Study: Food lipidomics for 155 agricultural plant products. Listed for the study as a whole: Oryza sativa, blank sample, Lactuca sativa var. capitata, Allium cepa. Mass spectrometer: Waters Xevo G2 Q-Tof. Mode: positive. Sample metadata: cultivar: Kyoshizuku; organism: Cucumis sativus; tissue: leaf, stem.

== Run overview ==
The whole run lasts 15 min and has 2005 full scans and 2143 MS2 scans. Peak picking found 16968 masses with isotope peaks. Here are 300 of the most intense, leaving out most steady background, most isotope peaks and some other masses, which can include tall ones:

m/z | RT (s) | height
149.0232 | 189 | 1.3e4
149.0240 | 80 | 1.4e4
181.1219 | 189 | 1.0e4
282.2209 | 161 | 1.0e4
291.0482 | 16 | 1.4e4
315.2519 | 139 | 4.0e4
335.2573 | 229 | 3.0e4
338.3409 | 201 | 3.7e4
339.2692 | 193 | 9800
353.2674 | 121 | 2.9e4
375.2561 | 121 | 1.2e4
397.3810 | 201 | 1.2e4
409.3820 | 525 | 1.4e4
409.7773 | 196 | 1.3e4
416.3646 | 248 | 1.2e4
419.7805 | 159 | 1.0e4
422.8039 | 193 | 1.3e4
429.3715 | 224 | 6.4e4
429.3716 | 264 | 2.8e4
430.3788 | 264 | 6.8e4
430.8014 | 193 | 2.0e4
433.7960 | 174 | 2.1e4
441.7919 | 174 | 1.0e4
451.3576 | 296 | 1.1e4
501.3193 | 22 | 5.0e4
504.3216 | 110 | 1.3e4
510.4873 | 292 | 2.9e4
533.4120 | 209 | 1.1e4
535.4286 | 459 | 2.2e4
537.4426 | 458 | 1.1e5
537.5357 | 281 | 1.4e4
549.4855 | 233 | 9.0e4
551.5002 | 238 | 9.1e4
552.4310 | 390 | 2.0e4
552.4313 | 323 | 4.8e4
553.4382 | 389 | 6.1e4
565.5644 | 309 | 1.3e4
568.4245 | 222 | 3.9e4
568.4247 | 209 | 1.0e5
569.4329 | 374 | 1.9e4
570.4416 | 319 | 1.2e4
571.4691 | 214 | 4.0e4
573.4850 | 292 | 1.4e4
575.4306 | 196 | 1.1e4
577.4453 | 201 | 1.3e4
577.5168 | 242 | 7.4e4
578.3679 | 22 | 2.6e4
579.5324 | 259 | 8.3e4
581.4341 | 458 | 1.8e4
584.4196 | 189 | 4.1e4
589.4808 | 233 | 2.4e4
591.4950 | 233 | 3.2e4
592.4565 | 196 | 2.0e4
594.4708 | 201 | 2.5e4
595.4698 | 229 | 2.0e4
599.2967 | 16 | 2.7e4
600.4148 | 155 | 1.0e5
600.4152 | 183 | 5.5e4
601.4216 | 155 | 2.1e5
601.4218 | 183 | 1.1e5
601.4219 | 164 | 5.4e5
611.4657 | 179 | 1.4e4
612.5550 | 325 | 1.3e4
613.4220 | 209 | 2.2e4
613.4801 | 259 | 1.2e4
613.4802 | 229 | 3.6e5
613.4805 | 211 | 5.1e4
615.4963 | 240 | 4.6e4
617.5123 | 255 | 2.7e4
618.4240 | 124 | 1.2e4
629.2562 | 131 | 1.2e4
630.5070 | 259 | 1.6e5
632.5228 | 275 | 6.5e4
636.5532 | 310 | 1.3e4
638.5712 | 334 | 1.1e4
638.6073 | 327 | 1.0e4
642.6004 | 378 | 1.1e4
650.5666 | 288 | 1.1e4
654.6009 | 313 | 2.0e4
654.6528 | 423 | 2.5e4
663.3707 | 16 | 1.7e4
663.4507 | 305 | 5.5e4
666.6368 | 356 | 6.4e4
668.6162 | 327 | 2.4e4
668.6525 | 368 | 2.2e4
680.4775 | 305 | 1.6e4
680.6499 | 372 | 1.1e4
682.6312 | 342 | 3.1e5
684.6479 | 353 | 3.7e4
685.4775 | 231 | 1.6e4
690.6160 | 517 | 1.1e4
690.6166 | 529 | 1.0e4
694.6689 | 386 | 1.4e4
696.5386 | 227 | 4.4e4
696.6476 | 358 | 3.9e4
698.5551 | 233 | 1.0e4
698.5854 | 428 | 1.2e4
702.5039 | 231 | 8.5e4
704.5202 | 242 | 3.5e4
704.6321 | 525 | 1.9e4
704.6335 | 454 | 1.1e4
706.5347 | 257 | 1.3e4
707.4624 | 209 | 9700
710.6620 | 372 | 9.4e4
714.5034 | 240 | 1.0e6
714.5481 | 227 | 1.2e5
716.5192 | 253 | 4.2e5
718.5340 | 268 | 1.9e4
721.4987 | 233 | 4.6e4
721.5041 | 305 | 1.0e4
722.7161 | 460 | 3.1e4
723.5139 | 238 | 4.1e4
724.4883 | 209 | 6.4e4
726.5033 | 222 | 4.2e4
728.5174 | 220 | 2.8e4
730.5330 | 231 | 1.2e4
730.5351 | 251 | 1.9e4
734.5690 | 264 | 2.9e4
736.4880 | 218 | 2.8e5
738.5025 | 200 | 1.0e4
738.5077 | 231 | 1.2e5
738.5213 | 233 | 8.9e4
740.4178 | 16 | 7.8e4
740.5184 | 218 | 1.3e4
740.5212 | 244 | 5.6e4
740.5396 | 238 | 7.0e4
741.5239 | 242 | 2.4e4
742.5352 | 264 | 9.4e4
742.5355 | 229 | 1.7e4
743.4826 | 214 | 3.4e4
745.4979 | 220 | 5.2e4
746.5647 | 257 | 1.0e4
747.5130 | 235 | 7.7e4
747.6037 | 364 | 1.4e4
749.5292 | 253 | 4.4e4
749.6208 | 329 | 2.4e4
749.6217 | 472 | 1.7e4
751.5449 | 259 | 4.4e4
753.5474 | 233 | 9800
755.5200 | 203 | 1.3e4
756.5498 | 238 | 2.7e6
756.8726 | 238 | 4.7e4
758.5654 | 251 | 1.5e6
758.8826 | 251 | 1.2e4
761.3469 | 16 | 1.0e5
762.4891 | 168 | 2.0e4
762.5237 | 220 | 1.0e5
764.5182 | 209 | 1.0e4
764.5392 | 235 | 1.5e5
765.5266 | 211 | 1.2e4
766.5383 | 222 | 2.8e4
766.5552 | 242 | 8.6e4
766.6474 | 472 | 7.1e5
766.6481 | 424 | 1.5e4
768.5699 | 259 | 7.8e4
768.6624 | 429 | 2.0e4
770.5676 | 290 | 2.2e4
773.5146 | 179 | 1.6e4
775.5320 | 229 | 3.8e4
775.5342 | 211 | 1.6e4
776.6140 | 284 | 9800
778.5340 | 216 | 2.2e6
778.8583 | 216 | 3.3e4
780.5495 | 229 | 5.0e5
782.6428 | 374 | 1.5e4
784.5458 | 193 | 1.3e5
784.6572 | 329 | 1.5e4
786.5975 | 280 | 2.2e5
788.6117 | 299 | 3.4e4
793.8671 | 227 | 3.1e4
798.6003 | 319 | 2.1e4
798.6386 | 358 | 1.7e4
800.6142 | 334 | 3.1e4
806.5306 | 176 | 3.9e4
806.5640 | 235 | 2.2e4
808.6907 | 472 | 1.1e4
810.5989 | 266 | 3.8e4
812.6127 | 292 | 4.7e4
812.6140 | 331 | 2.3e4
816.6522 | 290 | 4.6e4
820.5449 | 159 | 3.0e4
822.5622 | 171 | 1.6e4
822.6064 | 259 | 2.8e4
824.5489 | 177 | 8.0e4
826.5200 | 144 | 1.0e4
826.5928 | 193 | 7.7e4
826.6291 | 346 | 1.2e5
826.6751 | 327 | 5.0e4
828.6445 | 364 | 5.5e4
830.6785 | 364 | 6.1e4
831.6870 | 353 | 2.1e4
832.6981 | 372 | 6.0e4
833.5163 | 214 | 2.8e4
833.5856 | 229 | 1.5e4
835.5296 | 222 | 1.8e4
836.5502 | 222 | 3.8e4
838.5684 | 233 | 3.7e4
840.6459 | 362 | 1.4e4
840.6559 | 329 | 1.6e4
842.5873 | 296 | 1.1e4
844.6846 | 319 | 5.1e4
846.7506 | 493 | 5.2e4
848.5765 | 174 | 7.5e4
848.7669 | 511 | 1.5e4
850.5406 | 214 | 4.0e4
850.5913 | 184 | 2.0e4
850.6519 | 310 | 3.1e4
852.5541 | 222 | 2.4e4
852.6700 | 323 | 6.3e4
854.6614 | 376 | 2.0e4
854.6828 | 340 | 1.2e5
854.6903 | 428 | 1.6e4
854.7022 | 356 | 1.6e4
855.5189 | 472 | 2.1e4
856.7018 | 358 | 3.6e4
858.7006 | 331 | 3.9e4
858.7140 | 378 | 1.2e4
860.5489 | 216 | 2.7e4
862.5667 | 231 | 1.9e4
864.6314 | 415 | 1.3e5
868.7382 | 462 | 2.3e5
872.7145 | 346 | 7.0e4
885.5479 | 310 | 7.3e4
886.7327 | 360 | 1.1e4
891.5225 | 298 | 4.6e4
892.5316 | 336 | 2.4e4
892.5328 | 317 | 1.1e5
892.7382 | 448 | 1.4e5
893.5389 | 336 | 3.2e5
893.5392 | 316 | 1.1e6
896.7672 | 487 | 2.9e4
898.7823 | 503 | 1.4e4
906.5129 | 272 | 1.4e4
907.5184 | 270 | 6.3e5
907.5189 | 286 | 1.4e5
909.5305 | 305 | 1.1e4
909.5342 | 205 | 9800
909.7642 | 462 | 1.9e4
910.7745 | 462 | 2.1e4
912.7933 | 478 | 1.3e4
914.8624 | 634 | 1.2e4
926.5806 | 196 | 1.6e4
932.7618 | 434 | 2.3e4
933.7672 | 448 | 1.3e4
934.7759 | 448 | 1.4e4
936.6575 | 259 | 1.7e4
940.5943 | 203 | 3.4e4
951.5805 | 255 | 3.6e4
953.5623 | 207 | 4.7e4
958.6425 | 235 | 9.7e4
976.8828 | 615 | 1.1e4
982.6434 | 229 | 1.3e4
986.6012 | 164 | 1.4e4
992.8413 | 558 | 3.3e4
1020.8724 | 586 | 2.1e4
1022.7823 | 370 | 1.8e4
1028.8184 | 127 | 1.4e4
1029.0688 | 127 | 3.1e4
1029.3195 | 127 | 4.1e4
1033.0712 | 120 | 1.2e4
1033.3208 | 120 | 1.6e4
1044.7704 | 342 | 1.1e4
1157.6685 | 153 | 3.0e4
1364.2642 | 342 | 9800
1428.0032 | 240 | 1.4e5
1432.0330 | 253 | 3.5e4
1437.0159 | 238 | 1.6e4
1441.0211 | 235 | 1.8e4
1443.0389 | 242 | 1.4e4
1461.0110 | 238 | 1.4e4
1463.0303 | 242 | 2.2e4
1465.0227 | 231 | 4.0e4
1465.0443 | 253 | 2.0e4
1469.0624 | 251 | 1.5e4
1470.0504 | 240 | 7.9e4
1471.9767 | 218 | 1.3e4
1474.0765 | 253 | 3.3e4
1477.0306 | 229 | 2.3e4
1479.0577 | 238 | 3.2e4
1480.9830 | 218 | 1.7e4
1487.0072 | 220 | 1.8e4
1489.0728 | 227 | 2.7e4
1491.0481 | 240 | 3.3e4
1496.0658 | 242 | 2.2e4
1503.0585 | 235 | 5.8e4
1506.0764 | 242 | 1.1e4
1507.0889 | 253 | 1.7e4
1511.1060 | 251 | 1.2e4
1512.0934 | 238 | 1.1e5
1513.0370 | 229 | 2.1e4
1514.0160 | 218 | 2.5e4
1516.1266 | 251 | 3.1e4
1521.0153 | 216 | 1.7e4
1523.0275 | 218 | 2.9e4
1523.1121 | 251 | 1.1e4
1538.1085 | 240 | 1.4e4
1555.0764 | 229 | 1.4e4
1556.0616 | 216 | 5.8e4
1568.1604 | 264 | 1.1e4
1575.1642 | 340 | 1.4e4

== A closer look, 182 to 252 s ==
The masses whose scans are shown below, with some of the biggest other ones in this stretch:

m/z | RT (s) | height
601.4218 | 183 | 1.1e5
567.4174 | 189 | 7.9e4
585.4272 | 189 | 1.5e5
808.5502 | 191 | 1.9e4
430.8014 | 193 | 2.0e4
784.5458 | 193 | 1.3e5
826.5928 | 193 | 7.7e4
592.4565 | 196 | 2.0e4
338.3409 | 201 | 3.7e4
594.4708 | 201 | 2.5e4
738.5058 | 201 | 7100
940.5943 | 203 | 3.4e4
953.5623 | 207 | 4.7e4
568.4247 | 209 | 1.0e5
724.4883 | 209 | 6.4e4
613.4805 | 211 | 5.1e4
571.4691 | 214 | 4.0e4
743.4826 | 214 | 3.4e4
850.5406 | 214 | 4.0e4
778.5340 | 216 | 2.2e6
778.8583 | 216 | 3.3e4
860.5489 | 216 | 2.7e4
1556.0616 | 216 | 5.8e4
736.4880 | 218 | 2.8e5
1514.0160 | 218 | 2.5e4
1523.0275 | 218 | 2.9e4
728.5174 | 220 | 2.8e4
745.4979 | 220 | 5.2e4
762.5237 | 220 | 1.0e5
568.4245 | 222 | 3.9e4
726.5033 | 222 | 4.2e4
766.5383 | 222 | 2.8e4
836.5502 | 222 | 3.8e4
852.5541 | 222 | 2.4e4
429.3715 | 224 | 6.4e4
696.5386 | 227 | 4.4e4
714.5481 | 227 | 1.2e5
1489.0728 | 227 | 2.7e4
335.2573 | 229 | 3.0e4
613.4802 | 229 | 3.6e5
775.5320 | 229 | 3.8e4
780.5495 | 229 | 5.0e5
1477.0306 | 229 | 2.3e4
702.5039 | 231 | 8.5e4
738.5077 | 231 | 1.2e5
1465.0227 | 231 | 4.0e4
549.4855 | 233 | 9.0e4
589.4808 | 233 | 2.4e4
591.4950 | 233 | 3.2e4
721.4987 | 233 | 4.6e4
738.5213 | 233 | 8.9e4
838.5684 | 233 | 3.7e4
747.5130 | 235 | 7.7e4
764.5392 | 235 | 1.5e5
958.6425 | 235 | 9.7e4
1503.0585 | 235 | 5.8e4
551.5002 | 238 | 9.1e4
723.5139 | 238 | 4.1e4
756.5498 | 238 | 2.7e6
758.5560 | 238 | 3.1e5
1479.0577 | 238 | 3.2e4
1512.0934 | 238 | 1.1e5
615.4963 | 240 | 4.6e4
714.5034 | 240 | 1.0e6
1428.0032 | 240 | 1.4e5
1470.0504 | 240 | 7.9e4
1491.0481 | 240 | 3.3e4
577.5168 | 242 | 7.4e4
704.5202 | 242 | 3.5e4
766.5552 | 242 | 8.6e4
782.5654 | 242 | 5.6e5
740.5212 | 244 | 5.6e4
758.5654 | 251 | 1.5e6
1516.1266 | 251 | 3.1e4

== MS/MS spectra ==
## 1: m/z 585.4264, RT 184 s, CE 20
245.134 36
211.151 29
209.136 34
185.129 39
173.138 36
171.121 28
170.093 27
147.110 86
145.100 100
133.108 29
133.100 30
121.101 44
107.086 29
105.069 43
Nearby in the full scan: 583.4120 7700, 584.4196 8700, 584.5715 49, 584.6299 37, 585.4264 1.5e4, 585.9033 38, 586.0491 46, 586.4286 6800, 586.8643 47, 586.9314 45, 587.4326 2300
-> Tentative composition C40H57O3+. Some main peaks are unassigned, so the spectrum may be mixed.

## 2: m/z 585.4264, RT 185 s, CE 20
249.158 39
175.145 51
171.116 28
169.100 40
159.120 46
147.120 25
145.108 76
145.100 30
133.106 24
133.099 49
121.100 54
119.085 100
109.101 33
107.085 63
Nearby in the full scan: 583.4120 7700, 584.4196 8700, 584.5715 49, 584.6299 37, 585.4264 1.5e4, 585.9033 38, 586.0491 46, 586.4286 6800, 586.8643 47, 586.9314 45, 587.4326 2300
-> Tentative composition C40H57O3+. Confidence 0.89.
Chance of each structure for C40H56O3 [M+H]+:
0.12 Antheraxanthin, CC(C=CC=C(C)C=CC1=C(C)CC(O)CC1(C)C)=CC=CC=C(C)C=CC=C(C)C=CC12OC1(C)CC(O)CC2(C)C
0.09 Flavoxanthin, CC(C=CC=C(C)C=CC1C(C)=CC(O)CC1(C)C)=CC=CC=C(C)C=CC=C(C)C1C=C2C(C)(C)CC(O)CC2(C)O1
0.06 Lutein 5,6-epoxide, CC(C=CC=C(C)C=CC1C(C)=CC(O)CC1(C)C)=CC=CC=C(C)C=CC=C(C)C=CC12OC1(C)CC(O)CC2(C)C
0.73 something else
Annotated peaks:
107.085 C8H11+
109.101 C8H13+
119.085 C9H11+
145.100 C11H13+
169.100 C13H13+
171.116 C13H15+

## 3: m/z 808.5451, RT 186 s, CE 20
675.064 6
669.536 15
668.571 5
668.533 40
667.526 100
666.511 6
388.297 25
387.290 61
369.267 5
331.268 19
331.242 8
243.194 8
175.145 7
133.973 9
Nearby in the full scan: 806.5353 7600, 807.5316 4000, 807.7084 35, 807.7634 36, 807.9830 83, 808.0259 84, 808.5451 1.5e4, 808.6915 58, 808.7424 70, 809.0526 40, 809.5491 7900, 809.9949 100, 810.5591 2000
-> Tentative composition C45H79NO9P+. Confidence 0.83.
Annotated peaks:
133.973 C2NO6+
243.194 C14H27O3+
387.290 C25H39O3+
668.533 C39H75NO5P+ loss of C6H4O4

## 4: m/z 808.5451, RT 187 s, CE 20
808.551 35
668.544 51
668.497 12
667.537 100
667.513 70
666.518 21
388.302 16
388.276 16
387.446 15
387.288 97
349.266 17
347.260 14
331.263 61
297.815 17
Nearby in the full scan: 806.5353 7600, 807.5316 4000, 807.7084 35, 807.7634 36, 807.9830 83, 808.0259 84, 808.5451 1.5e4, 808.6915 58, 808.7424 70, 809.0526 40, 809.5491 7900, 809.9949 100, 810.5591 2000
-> Tentative composition C45H79NO9P+. A better scan would help confirm this.

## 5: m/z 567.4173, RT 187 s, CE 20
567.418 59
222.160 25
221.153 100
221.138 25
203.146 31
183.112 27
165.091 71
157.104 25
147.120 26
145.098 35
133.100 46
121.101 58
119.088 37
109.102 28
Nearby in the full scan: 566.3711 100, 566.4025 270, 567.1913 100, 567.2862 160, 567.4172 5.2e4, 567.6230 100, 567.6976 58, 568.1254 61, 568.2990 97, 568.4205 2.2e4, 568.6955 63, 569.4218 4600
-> Tentative composition C40H55O2+. Confidence 0.78. Likely class: Prenol lipids.
Annotated peaks:
109.102 C8H13+
133.100 C10H13+
165.091 C10H13O2+
221.153 C14H21O2+
567.418 C40H55O2+ (precursor)

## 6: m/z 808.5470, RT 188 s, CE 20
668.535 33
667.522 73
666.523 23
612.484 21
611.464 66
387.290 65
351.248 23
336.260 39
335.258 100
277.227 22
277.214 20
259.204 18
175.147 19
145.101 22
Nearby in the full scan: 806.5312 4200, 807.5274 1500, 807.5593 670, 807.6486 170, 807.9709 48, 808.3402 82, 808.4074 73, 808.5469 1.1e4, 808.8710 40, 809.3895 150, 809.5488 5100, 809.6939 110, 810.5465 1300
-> Probably PE 40:6;O, C45H78NO9P, as [M+H]+. A better scan would help confirm this. Confidence 0.78.
Annotated peaks:
145.101 C11H13+
175.147 C13H19+
259.204 C18H27O+
277.214 C18H29O2+
335.258 C21H35O3+
387.290 C25H39O3+
666.523 C39H73NO5P+ loss of C6H6O4
668.535 C39H75NO5P+ loss of C6H4O4

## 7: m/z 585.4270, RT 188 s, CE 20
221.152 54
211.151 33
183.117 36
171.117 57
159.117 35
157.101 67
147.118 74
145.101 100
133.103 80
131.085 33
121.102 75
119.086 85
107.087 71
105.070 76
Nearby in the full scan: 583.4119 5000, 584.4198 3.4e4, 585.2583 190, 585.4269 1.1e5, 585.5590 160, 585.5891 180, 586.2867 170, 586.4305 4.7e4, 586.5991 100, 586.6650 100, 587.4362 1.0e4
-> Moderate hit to Antheraxanthin, CC(C=CC=C(C)C=CC1=C(C)CC(O)CC1(C)C)=CC=CC=C(C)C=CC=C(C)C=CC12OC1(C)CC(O)CC2(C)C; C40H56O3 as [M+H]+. The formula is firmer than the structure.
Annotated peaks:
105.070 C8H9+
107.087 C8H11+
119.086 C9H11+
131.085 C10H11+
133.103 C10H13+
145.101 C11H13+
147.118 C11H15+
157.101 C12H13+
159.117 C12H15+
171.117 C13H15+
183.117 C14H15+
221.152 C14H21O2+

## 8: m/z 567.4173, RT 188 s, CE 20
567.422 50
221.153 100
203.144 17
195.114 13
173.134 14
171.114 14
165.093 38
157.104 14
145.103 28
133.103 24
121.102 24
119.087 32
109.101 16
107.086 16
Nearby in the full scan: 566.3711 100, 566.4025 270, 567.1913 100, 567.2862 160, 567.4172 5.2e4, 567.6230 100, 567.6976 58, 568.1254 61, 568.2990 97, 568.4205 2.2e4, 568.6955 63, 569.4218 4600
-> Elutes with scan 7, and the two masses fit one molecule, C40H56O3, as [M+H]+ there and [M+H-H2O]+ here. That would make the ion C40H55O2+.
Chance of each structure for C40H54O2 [M+H]+:
0.07 Diatoxanthin, CC(C#CC1=C(C)CC(O)CC1(C)C)=CC=CC(C)=CC=CC=C(C)C=CC=C(C)C=CC1=C(C)CC(O)CC1(C)C
0.03 CC(C#CC1=C(C)CCCC1(C)C)=CC=CC(C)=CC=CC=C(C)C=CC=C(C)C=CC12OC(CC1(C)C)CC2(C)O (in silico)
0.90 something else
Annotated peaks:
107.086 C8H11+
109.101 C8H13+
119.087 C9H11+
173.134 C13H17+
203.144 C14H19O+
221.153 C14H21O2+
567.422 C40H55O2+ (precursor)

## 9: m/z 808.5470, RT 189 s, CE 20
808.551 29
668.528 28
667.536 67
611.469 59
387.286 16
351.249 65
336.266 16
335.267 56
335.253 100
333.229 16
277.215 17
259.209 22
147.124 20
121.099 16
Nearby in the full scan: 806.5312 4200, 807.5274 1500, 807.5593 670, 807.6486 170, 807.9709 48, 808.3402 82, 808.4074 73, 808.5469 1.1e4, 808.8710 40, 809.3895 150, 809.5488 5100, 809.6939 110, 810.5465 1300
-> Probably PE 40:6;O, C45H78NO9P, as [M+H]+. A better scan would help confirm this. Confidence 0.78.
Annotated peaks:
277.215 C18H29O2+
333.229 C17H33O6+
667.536 C43H71O5+ loss of C2H8NO4P
808.551 C45H79NO9P+ (precursor)

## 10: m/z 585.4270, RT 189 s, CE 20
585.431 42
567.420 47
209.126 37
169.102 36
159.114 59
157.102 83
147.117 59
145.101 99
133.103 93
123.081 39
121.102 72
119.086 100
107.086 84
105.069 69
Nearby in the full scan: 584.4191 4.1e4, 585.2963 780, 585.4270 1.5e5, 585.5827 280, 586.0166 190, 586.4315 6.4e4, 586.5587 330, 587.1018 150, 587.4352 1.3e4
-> [M+H]+ of C40H56O3. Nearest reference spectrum Antheraxanthin, C(=CC12OC1(C)CC(O)CC2(C)C)C(C)=CC=CC(C)=CC=CC=C(C)C=CC=C(C)C=CC1=C(C)CC(O)CC1(C)C; the fit is partial, so an isomer is as likely. Class: Lipids and lipid-like molecules / Prenol lipids.
Annotated peaks:
105.069 C8H9+
107.086 C8H11+
119.086 C9H11+
123.081 C8H11O+
133.103 C10H13+
145.101 C11H13+
147.117 C11H15+
157.102 C12H13+
169.102 C13H13+
585.431 C40H57O3+ (precursor)

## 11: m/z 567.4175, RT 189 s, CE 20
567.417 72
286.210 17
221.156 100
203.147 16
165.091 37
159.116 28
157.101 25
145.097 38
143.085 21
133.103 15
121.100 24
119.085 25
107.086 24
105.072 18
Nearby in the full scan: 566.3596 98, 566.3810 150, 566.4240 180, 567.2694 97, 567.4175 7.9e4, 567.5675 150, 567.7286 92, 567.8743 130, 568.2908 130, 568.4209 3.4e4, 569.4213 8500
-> Appears at about the same time as scan 7, and the two masses fit one molecule, C40H56O3, as [M+H]+ there and [M+H-H2O]+ here. So this ion is probably C40H55O2+.

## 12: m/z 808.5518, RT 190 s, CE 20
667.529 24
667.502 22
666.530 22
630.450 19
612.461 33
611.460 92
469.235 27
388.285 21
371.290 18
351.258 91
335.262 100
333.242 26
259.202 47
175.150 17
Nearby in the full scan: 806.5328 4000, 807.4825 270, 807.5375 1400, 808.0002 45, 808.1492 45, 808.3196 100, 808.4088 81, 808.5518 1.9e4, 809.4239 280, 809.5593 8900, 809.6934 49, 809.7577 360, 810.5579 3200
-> Probably PE 40:6;O, C45H78NO9P, as [M+H]+. A better scan would help confirm this. Confidence 0.78.
Annotated peaks:
175.150 C13H19+
333.242 C21H33O3+
388.285 C24H38NO3+
469.235 C24H38O7P+
630.450 C34H65NO7P+ loss of C11H14O2
667.529 C43H71O5+ loss of C2H8NO4P

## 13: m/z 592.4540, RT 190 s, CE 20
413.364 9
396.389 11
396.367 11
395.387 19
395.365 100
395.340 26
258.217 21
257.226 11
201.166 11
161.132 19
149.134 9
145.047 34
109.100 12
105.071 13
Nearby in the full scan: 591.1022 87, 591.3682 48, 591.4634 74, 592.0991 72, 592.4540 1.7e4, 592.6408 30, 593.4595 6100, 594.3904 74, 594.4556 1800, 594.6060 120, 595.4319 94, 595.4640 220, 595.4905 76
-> Tentative composition C35H62NO6+. Confidence 0.80. Likely class: Steroids and steroid derivatives.
Annotated peaks:
105.071 C8H9+
109.100 C8H13+
149.134 C11H17+
161.132 C12H17+
201.166 C15H21+
257.226 C19H29+
395.365 C29H47+ loss of C6H15NO6
395.387 C26H51O2+ loss of C9H11NO4
413.364 C25H49O4+ loss of C10H13NO2

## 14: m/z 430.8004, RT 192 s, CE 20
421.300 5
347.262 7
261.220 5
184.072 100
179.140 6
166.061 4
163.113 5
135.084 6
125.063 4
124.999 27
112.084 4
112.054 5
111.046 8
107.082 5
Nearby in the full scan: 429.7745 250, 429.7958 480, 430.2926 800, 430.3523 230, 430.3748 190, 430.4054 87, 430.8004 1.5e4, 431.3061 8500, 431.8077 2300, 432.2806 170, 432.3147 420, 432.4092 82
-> Likely multiply charged ion. This ion alone may not settle the call. Confidence 0.90.

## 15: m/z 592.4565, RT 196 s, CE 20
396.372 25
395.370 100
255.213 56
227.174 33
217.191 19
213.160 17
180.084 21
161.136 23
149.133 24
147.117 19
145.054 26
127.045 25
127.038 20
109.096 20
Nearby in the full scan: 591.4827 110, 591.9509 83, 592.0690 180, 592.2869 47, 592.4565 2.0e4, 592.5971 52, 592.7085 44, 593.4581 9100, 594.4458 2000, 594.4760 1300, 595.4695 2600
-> [M+NH4]+ of C35H58O6; probably Stigmasterol glucoside, CCC(C=CC(C)C1CCC2C3CC=C4CC(OC5OC(CO)C(O)C(O)C5O)CCC4(C)C3CCC12C)C(C)C or a near isomer. Confidence 0.89. Likely class: Steroids and steroid derivatives.
Chance of each structure for C35H58O6 [M+NH4]+:
0.35 Stigmasterol glucoside, CCC(C=CC(C)C1CCC2C3CC=C4CC(OC5OC(CO)C(O)C(O)C5O)CCC4(C)C3CCC12C)C(C)C
0.17 Clerosterol glucoside, C=C(C)C(CC)CCC(C)C1CCC2C3CC=C4CC(OC5OC(CO)C(O)C(O)C5O)CCC4(C)C3CCC12C
0.04 CCC(=CCC(C)C1CCC2C3CC=C4CC(OC5OC(CO)C(O)C(O)C5O)CCC4(C)C3CCC12C)C(C)C
0.44 something else
Annotated peaks:
127.038 C6H7O3+
147.117 C11H15+
149.133 C11H17+
255.213 C19H27+
395.370 C29H47+ loss of C6H15NO6

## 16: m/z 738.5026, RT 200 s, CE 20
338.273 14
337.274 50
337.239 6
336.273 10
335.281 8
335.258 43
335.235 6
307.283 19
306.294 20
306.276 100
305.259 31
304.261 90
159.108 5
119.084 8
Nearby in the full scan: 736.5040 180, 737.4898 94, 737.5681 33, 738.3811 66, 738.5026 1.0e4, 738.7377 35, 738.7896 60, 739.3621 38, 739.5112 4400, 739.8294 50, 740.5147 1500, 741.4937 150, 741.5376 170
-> Tentatively LNAPE 36:5|LNAPE 18:2/N-18:3, CCC=CCC=CCC=CCCCCCCCC(=O)NCCOP(=O)(O)OCC(O)COC(=O)CCCCCCCC=CCC=CCCCCC or a related isomer (C41H72NO8P, [M+H]+). Confidence 0.52. Likely class: Glycerophospholipids.
Annotated peaks:
119.084 C9H11+
306.276 C20H36NO+
335.258 C21H35O3+
335.281 C18H39O5+
336.273 C17H38NO5+
337.239 C20H33O4+
337.274 C21H37O3+

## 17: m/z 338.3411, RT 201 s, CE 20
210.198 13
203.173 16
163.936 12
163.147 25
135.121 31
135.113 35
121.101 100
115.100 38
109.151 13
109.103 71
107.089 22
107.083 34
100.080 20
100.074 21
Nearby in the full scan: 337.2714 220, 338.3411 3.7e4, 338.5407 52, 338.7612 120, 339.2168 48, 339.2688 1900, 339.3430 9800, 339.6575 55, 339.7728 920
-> Tentative composition C22H44NO+. Some main peaks are unassigned, so the spectrum may be mixed.

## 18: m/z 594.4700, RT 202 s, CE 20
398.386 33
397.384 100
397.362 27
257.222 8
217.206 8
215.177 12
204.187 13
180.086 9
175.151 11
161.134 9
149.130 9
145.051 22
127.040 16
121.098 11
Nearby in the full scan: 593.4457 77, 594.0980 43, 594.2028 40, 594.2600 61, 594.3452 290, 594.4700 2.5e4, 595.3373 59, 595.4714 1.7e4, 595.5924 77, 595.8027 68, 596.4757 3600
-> [M+NH4]+ of C35H60O6; probably Daucosterol, CCC(CCC(C)C1CCC2C3CC=C4CC(OC5OC(CO)C(O)C(O)C5O)CCC4(C)C3CCC12C)C(C)C or a near isomer. Confidence 0.78. Likely class: Steroids and steroid derivatives.
Chance of each structure for C35H60O6 [M+NH4]+:
0.26 Daucosterol, CCC(CCC(C)C1CCC2C3CC=C4CC(OC5OC(CO)C(O)C(O)C5O)CCC4(C)C3CCC12C)C(C)C
0.74 something else
Annotated peaks:
127.040 C6H7O3+
145.051 C6H9O4+
161.134 C12H17+
180.086 C6H14NO5+
215.177 C16H23+
397.384 C29H49+ loss of C6H15NO6

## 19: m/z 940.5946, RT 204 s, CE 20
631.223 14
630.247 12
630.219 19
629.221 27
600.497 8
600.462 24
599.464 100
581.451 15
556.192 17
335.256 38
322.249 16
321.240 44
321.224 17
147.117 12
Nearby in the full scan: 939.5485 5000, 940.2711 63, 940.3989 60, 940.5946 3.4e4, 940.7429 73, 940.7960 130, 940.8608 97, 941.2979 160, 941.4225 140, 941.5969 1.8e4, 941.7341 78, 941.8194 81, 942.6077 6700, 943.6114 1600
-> Formula only (level 4): ion C50H86NO15+; adduct uncertain.
Annotated peaks:
147.117 C11H15+
321.240 C20H33O3+
335.256 C21H35O3+
599.464 C38H63O5+
600.462 C37H62NO5+
600.497 C38H66NO4+

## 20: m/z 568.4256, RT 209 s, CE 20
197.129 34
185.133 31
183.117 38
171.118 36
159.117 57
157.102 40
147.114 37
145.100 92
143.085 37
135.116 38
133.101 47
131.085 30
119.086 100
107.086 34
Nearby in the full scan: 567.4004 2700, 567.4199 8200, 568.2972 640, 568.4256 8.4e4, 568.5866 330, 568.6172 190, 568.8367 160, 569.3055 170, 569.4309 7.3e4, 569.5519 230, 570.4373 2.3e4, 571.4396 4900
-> By mass alone: 157.102 C12H13+, 107.086 C8H11+.

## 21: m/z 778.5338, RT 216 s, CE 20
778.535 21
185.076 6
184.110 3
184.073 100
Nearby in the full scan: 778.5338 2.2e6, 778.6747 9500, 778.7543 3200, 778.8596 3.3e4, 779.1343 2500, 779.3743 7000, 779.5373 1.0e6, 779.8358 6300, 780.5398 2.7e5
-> phosphatidylcholine; PC 36:6; C44H76NO8P; [M+H]+.
Annotated peaks:
184.073 C5H15NO4P+
778.535 C44H77NO8P+ (precursor)

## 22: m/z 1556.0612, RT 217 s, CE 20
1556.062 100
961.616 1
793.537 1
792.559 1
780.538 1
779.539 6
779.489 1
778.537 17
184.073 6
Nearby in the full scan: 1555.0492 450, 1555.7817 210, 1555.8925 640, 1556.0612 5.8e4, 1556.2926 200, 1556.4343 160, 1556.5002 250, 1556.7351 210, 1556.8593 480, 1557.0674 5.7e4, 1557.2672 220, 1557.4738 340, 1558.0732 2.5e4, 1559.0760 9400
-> Elutes with scan 21, and together they fit one molecule, C44H76NO8P, as [M+H]+ there and [2M+H]+ here. That would make the ion C88H153N2O16P2+.

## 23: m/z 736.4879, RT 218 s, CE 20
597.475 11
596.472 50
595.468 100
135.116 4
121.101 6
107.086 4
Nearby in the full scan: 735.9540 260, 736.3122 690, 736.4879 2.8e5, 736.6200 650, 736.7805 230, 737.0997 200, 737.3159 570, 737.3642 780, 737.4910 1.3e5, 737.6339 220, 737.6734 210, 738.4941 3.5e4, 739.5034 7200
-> Lipid: PE 36:6 (C41H70NO8P, [M+H]+).

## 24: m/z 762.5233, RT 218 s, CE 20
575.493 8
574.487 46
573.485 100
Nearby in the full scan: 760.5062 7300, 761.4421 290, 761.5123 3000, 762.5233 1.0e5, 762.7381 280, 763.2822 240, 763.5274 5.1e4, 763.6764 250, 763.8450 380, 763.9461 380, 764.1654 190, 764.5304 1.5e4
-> Ion formula C40H77NO10P+; adduct and structure open. Confidence 0.98. Likely class: Glycerophospholipids.

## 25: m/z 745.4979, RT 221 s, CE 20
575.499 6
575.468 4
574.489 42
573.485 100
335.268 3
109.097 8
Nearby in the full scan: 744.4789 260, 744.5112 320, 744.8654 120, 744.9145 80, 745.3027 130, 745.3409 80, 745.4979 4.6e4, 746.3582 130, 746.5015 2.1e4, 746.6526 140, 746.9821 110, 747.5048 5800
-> Ion C40H74O10P+, likely [M+H]+ of C40H73O10P; structure open. Confidence 0.97. Likely class: Glycerophospholipids.

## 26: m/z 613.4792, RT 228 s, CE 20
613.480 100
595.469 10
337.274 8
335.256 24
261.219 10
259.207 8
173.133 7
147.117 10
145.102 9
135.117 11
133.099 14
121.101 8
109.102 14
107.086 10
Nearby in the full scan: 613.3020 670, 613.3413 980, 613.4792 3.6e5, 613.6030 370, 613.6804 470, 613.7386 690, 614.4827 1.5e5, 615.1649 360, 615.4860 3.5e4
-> Ion C39H65O5+, likely [M+H]+ of C39H64O5; structure open. Confidence 0.93. Likely class: Glycerolipids.
Annotated peaks:
107.086 C8H11+
109.102 C8H13+
135.117 C10H15+
145.102 C11H13+
147.117 C11H15+
173.133 C13H17+
259.207 C18H27O+
261.219 C18H29O+
335.256 C21H35O3+
337.274 C21H37O3+
595.469 C39H63O4+ loss of H2O
613.480 C39H65O5+ (precursor)

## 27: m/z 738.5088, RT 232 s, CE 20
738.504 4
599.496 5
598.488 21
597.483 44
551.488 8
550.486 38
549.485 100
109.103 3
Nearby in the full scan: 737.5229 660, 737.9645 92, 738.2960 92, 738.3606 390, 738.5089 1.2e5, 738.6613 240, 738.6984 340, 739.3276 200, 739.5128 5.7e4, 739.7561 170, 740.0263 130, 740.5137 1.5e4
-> phosphatidylethanolamine; PE 36:5; C41H72NO8P; [M+H]+.

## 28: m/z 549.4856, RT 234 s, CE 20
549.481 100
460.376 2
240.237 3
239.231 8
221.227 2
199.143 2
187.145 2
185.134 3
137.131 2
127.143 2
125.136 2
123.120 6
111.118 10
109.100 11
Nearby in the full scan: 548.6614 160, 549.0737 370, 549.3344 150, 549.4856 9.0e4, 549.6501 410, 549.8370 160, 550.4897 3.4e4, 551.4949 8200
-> Tentative composition C35H65O4+. A better scan would help confirm this. Confidence 0.81.
Annotated peaks:
109.100 C8H13+
111.118 C8H15+
137.131 C10H17+
185.134 C14H17+
221.227 C16H29+
549.481 C35H65O4+ (precursor)

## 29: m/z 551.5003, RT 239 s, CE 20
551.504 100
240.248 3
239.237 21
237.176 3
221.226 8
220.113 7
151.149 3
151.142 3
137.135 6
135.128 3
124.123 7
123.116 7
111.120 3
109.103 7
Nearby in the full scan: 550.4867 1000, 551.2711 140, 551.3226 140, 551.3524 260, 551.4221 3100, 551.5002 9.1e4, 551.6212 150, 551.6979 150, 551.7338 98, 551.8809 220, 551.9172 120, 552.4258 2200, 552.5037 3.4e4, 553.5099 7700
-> Ion formula C35H67O4+; adduct and structure open. A better scan would help confirm this. Confidence 0.96.
Annotated peaks:
109.103 C8H13+
123.116 C9H15+
151.149 C11H19+
221.226 C16H29+
239.237 C16H31O+
551.504 C35H67O4+ (precursor)

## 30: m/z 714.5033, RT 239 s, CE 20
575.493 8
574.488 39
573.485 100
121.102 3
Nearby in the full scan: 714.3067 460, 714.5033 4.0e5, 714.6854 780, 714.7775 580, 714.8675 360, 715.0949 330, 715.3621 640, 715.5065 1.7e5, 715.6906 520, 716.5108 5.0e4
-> PE 34:3, C39H72NO8P, [M+H]+; phosphatidylethanolamine by its class-specific fragments.
Annotated peaks:
573.485 C37H65O4+ loss of C2H8NO4P

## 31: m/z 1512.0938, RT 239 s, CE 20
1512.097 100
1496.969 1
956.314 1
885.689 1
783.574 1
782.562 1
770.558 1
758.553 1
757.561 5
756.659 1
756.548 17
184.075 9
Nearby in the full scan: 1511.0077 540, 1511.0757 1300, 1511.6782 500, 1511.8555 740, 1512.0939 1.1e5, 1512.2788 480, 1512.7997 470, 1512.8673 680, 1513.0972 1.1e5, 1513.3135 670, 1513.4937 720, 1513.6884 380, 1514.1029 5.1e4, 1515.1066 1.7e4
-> Ion formula C84H157N2O16P2+; adduct and structure open. This ion alone may not settle the call.

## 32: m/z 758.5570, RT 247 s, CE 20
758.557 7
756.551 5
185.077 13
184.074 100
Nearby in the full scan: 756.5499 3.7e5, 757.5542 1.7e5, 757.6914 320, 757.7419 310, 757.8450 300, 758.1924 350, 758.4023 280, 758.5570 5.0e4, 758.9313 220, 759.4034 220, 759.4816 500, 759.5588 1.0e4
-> Probably PC 34:3, C42H78NO8P, as [M+H]+. The selected precursor is its M+2 isotope peak. Confidence 0.87.

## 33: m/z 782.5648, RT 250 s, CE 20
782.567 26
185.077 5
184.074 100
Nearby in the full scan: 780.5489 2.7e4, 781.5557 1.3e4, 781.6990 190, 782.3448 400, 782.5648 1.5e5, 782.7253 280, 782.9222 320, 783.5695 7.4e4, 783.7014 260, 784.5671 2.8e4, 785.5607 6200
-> Ion C44H81NO8P+, likely [M+H]+ of C44H80NO8P; structure open. Confidence 0.81.

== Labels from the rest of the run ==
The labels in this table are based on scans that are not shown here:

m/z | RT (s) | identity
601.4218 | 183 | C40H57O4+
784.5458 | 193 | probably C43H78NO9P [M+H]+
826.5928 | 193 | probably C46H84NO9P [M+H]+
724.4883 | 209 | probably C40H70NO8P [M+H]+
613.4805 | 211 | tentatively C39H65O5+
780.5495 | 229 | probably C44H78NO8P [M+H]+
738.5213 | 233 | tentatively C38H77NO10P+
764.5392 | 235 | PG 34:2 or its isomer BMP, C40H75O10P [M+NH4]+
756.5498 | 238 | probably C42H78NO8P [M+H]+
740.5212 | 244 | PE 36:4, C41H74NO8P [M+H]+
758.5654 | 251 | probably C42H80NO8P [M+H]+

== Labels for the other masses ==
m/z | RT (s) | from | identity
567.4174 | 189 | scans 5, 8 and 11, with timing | probably [M+H-H2O]+ of the molecule that gives 585.4272 (tentatively Antheraxanthin or an isomer)
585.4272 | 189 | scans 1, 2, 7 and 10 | tentatively Antheraxanthin or an isomer, C40H56O3 [M+H]+
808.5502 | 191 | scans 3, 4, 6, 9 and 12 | likely PE 40:6;O, C45H78NO9P [M+H]+
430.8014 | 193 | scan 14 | probably a multiply charged ion
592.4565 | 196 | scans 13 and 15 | likely Stigmasterol glucoside or an isomer, C35H58O6 [M+NH4]+
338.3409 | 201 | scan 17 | tentatively C22H44NO+ (the spectrum may be mixed)
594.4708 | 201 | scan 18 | likely Daucosterol or an isomer, C35H60O6 [M+NH4]+
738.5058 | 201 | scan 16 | tentatively LNAPE 36:5|LNAPE 18:2/N-18:3 or an isomer, C41H72NO8P [M+H]+
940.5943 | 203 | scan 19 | C50H86NO15+
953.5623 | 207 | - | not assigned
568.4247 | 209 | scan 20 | not assigned
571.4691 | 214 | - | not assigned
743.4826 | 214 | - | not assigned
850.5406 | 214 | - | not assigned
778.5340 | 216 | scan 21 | PC 36:6, C44H76NO8P [M+H]+
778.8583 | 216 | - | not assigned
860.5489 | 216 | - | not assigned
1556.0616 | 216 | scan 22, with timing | probably [2M+H]+ of the molecule that gives 778.5340 (PC 36:6)
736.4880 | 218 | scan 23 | PE 36:6, C41H70NO8P [M+H]+
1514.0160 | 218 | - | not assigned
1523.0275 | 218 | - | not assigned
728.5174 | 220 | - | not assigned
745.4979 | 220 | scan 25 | probably C40H73O10P [M+H]+
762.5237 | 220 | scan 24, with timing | probably [M+NH4]+ of the molecule that gives 745.4979 (C40H73O10P)
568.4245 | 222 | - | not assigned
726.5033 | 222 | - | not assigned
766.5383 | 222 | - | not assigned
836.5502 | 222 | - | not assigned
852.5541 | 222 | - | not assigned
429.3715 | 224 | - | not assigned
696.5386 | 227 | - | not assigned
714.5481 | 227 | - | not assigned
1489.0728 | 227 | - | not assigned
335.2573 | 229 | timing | probably an in-source fragment of the molecule that gives 613.4802 (C39H64O5)
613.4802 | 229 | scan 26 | probably C39H64O5 [M+H]+
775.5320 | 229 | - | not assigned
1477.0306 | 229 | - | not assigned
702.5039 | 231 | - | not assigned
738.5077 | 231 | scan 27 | PE 36:5, C41H72NO8P [M+H]+
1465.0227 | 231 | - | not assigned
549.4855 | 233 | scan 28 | tentatively C35H65O4+
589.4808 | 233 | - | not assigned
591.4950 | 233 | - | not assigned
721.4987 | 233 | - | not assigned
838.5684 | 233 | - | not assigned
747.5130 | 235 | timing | probably [M+H]+ of the molecule that gives 764.5392 (PG 34:2 or its isomer BMP)
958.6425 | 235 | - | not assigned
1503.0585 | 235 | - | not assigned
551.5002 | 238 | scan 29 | probably C35H67O4+
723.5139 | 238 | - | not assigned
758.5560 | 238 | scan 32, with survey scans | probably an isotope peak of 756.5498
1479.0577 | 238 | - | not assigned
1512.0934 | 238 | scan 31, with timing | probably [2M+H]+ of the molecule that gives 756.5498 (C42H78NO8P)
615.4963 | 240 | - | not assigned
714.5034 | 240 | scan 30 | PE 34:3, C39H72NO8P [M+H]+
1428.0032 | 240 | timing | probably [2M+H]+ of the molecule that gives 714.5034 (PE 34:3)
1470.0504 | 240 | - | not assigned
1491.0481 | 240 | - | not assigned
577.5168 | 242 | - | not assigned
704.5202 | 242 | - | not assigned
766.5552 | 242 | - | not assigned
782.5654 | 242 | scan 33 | probably C44H80NO8P [M+H]+
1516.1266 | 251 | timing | probably [2M+H]+ of the molecule that gives 758.5654 (C42H80NO8P)

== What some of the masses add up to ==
- At 189 s, 2 masses probably come from one molecule, tentatively Antheraxanthin or an isomer (C40H56O3): 585.4272 [M+H]+ and 567.4174 [M+H-H2O]+.
- At 216 s, 2 masses probably come from one molecule, PC 36:6 (C44H76NO8P): 778.5340 [M+H]+ and 1556.0616 [2M+H]+.
- At 220 s, 2 masses probably come from one molecule, C40H73O10P: 745.4979 [M+H]+ and 762.5237 [M+NH4]+.
- At 229 s, 2 masses probably come from one molecule, C39H64O5: 613.4802 [M+H]+ and 335.2573 fragment.
- At 235 s, 2 masses probably come from one molecule, PG 34:2 or its isomer BMP (C40H75O10P): 764.5392 [M+NH4]+ and 747.5130 [M+H]+.
- At 238 s, 2 masses probably come from one molecule, C42H78NO8P: 756.5498 [M+H]+ and 1512.0934 [2M+H]+.
- At 240 s, 2 masses probably come from one molecule, PE 34:3 (C39H72NO8P): 714.5034 [M+H]+ and 1428.0032 [2M+H]+.
- At 251 s, 2 masses probably come from one molecule, C42H80NO8P: 758.5654 [M+H]+ and 1516.1266 [2M+H]+.